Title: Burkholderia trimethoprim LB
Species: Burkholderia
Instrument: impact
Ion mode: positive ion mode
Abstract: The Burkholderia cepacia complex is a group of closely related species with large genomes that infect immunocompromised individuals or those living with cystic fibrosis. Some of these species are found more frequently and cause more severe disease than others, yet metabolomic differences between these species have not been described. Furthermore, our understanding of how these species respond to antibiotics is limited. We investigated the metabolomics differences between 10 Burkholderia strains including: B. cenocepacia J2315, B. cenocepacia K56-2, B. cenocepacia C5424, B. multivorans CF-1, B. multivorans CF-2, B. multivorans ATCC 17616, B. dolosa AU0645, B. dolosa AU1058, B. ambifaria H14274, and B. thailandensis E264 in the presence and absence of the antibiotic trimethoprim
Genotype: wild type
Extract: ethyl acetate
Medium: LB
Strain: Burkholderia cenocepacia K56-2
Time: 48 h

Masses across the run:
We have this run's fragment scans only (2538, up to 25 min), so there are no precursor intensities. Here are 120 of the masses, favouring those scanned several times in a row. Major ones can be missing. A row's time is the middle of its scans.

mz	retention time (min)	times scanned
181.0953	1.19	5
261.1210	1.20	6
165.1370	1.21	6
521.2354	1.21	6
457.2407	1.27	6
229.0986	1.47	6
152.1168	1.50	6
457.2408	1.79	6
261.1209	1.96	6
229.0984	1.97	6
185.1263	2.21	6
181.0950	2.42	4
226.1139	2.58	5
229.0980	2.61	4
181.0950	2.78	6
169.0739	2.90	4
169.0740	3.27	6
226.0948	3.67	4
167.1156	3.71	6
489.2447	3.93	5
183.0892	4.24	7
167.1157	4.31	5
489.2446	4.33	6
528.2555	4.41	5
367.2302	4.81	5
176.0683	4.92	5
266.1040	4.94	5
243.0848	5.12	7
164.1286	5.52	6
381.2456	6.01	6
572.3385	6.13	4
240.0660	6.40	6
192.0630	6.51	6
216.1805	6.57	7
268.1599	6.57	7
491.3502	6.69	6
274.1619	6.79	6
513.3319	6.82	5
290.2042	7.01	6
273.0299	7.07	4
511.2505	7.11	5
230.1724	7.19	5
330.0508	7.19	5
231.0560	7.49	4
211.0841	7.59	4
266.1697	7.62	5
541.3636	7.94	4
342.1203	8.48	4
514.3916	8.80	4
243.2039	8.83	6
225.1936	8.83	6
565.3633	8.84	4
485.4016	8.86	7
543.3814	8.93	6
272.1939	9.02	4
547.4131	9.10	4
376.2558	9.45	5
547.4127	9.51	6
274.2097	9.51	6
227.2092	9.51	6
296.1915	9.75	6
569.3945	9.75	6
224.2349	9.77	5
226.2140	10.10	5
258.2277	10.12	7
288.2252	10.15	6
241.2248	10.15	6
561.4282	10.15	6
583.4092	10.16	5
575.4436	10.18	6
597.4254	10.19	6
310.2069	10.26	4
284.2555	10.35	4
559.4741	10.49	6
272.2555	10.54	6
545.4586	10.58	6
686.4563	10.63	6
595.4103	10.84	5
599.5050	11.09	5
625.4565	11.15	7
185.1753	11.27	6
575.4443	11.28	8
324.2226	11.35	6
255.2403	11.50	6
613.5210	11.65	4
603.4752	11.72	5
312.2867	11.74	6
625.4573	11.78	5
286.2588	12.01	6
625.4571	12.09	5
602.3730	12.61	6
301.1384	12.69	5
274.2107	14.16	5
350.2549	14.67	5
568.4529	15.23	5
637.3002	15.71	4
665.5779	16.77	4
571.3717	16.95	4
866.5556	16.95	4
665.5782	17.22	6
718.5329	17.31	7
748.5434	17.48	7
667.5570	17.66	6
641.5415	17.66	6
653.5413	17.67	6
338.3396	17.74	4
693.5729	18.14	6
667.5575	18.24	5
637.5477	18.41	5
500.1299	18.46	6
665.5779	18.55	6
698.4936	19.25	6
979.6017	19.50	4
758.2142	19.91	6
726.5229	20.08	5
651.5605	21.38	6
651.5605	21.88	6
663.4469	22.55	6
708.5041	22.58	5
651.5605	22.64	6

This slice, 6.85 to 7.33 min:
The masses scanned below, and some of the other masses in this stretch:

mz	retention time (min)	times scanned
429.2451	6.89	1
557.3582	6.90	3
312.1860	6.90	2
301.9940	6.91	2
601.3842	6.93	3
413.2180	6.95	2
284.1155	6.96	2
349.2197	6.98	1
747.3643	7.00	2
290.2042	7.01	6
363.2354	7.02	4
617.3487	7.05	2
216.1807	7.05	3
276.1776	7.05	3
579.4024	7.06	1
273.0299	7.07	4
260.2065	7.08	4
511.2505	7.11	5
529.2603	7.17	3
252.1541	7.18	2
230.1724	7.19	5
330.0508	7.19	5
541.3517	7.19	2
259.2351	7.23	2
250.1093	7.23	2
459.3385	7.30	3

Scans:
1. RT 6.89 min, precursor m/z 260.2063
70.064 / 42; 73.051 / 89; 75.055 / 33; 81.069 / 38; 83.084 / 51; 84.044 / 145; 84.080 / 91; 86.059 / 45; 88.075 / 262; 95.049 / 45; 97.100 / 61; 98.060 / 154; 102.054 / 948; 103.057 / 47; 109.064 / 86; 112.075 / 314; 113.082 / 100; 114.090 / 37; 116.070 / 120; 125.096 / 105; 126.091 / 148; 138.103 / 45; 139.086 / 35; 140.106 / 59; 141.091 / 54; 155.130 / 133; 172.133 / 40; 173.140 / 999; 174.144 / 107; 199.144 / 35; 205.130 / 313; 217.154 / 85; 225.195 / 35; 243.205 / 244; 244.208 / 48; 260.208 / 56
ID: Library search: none. No confident formula.

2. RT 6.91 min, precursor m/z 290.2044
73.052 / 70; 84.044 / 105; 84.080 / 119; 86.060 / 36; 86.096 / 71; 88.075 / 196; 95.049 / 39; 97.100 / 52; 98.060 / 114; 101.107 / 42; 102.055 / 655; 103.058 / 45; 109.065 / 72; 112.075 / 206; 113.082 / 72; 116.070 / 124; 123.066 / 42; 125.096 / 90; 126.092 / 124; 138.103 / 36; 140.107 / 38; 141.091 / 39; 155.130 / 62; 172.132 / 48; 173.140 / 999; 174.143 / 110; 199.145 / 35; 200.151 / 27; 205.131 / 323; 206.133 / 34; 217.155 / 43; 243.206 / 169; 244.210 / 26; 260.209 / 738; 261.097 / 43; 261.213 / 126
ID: Assigned ions: 116.070 C5H10NO2+, 102.055 C4H8NO2+, 88.075 C4H10NO+. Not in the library, but it fragments like Fragin (CCCCCCCC(=O)NCC(C(C)C)[N+]([O-])=NO) offset by +15.9949 = +O. Formula C13H27N3O4, [M+H]+. The formula is firmer than the structure.

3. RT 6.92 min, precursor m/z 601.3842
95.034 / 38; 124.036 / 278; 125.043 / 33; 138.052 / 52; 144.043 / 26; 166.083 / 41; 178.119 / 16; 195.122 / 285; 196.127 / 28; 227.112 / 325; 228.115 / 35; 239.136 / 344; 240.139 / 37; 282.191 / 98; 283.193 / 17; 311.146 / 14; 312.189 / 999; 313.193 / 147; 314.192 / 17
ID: Elutes with scan 2, and together they fit one molecule, C13H27N3O4, as [M+H]+ there and [2M+Na]+ here. That would make the ion C26H54N6NaO8+.

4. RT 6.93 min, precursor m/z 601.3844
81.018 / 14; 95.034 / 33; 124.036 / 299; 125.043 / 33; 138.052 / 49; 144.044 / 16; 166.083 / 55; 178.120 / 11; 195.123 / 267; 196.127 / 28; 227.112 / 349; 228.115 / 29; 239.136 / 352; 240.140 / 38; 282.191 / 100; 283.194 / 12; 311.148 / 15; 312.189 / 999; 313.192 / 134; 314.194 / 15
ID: Elutes with scan 2, and the two masses fit one molecule, C13H27N3O4, as [M+H]+ there and [2M+Na]+ here. That would make the ion C26H54N6NaO8+.

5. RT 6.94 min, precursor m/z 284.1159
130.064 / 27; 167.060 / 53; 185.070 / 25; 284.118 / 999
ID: Best ion formula, uncertain: C19H14N3+. (p = 0.54).
Structure candidates for C19H13N3 [M+H]+, most likely first:
- Eudistomin U, c1ccc2c(-c3nccc4c3[nH]c3ccccc34)c[nH]c2c1: 0.37
- Marinoquinoline E, c1ccc2c(c1)nc(-c1c[nH]c3ccccc13)c1[nH]ccc12: 0.04
- other: 0.59

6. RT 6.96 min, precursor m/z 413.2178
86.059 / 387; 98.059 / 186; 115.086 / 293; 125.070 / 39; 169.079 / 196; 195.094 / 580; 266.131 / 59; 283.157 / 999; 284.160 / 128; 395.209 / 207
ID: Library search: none. Formula candidates: C19H33N4O4S+ 0.48. Losses from the precursor: H2O to 395.209. By mass alone: 115.086 C5H11N2O+, 86.059 C4H8NO+.

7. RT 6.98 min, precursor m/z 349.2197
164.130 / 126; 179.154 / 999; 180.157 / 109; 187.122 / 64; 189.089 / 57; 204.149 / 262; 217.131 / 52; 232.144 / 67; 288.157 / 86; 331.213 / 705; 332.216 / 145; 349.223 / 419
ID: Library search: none. Formula candidates: C18H29N4O3+ 0.82. Top candidate: [M+H]+ of C18H28N4O3. Under C18H29N4O3+: fragments: 331.213 C18H27N4O2+, 204.149 C12H18N3+, 179.154 C11H19N2+.

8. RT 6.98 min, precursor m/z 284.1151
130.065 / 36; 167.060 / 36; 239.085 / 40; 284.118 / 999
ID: Peaks explained: 167.060 C11H7N2+, 130.065 C9H8N+. Likely formula C19H13N3 ([M+H]+, ion C19H14N3+). (p = 0.83).
Structure candidates for C19H13N3 [M+H]+, most likely first:
- Marinoquinoline E, c1ccc2c(c1)nc(-c1c[nH]c3ccccc13)c1[nH]ccc12: 0.37
- Eudistomin U, c1ccc2c(-c3nccc4c3[nH]c3ccccc34)c[nH]c2c1: 0.11
- 1-(3-indol-1-ylprop-1-ynyl)phthalazine, C(#Cc1nncc2ccccc12)Cn1ccc2ccccc21: 0.06
- other: 0.46

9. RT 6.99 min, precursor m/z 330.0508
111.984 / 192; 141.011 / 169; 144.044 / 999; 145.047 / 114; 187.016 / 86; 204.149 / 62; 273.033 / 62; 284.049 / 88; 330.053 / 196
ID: Peaks explained: 284.049 C14H10N3O2S+, 144.044 C9H6NO+, 141.011 C5H5N2OS+, 111.984 C4H2NOS+. [M+H]+ of C15H11N3O4S, probably Indolokine A3, O=C(O)CNC(=O)c1csc(C(=O)c2c[nH]c3ccccc23)n1. (p = 0.79).
Structure candidates for C15H11N3O4S [M+H]+, most likely first:
- Indolokine A3, O=C(O)CNC(=O)c1csc(C(=O)c2c[nH]c3ccccc23)n1: 0.79
- other: 0.21

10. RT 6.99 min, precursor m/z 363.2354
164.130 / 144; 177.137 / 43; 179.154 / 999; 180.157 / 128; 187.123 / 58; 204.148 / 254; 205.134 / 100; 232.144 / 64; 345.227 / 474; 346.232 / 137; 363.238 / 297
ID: Fragments: 345.227 C19H29N4O2+, 179.154 C11H19N2+. Best ion formula, uncertain: C19H31N4O3+. (p = 0.66)

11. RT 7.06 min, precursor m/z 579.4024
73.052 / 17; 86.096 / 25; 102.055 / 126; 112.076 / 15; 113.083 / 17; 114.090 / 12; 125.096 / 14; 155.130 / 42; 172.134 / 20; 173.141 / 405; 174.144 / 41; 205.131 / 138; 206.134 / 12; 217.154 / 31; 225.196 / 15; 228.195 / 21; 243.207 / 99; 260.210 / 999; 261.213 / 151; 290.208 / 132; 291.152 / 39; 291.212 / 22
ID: Elutes with scan 2, and the two masses fit one molecule, C13H27N3O4, as [M+H]+ there and [2M+H]+ here. So this ion is probably C26H55N6O8+.

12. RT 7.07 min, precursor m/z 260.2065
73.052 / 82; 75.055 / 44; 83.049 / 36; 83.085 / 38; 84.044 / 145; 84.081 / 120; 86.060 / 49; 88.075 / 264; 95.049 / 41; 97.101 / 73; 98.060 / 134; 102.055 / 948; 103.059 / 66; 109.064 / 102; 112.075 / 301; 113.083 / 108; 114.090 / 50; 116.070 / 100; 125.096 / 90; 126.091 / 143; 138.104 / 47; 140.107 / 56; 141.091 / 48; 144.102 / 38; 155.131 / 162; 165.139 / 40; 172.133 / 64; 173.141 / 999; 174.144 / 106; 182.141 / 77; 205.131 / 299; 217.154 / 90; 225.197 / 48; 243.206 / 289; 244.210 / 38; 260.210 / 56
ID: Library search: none. No confident formula.

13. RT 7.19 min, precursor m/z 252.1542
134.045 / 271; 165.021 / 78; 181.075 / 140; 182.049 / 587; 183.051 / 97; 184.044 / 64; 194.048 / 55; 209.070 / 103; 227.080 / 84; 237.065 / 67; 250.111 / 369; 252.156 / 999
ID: Ion formula C12H23NNaO3+; adduct and structure open. This ion alone may not settle the call. Much of the strong signal is not assigned to this ion.

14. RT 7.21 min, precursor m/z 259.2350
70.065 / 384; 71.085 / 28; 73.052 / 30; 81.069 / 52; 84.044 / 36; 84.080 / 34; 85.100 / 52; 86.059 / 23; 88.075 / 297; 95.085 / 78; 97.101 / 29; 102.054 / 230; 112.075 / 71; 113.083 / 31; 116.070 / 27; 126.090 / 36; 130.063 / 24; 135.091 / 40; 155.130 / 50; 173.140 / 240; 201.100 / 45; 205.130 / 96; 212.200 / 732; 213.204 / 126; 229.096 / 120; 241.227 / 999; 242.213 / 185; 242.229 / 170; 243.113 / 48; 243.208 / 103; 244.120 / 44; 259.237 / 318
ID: Assigned product ions: 241.227 C14H29N2O+, 212.200 C13H26NO+, 102.054 C4H8NO2+, 95.085 C7H11+, 88.075 C4H10NO+, 70.065 C4H8N+. Likely formula C14H30N2O2 ([M+H]+, ion C14H31N2O2+). (p = 0.86)

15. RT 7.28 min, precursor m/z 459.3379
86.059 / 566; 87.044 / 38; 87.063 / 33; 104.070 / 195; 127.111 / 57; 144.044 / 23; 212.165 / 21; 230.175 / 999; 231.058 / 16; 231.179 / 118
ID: Peaks explained: 230.175 C12H24NO3+, 127.111 C8H15O+, 104.070 C4H10NO2+, 86.059 C4H8NO+. Ion formula C24H47N2O6+; adduct and structure open. (p = 1.00)

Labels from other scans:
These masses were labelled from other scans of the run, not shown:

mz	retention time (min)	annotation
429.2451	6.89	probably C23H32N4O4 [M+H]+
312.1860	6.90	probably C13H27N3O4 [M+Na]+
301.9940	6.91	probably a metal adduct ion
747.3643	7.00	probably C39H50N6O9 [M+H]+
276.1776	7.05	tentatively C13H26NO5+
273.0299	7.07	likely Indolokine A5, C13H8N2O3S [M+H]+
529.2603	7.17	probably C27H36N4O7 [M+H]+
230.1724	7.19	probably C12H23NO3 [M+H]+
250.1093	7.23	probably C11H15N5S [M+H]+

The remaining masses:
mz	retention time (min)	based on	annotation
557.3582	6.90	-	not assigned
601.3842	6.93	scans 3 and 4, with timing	probably [2M+Na]+ of the molecule that gives 290.2042 (C13H27N3O4)
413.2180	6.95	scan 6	not assigned
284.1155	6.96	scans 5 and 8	probably C19H13N3 [M+H]+
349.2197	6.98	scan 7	not assigned
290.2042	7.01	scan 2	probably C13H27N3O4 [M+H]+
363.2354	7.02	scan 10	tentatively C19H31N4O3+
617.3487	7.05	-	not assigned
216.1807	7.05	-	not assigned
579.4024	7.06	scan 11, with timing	probably [2M+H]+ of the molecule that gives 290.2042 (C13H27N3O4)
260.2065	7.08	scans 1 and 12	not assigned
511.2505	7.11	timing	probably [M+H-H2O]+ of the molecule that gives 529.2603 (C27H36N4O7)
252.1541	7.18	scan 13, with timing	probably [M+Na]+ of the molecule that gives 230.1724 (C12H23NO3)
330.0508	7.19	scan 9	likely Indolokine A3, C15H11N3O4S [M+H]+
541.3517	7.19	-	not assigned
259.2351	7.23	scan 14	probably C14H30N2O2 [M+H]+
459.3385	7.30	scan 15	C24H47N2O6+

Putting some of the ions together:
- At 7.01 min, 3 masses probably come from one molecule, C13H27N3O4: 290.2042 [M+H]+, 579.4024 [2M+H]+ and 601.3842 [2M+Na]+.
- At 7.17 min, 2 masses probably come from one molecule, C27H36N4O7: 529.2603 [M+H]+ and 511.2505 [M+H-H2O]+.
- At 7.19 min, 2 masses probably come from one molecule, C12H23NO3: 230.1724 [M+H]+ and 252.1541 [M+Na]+.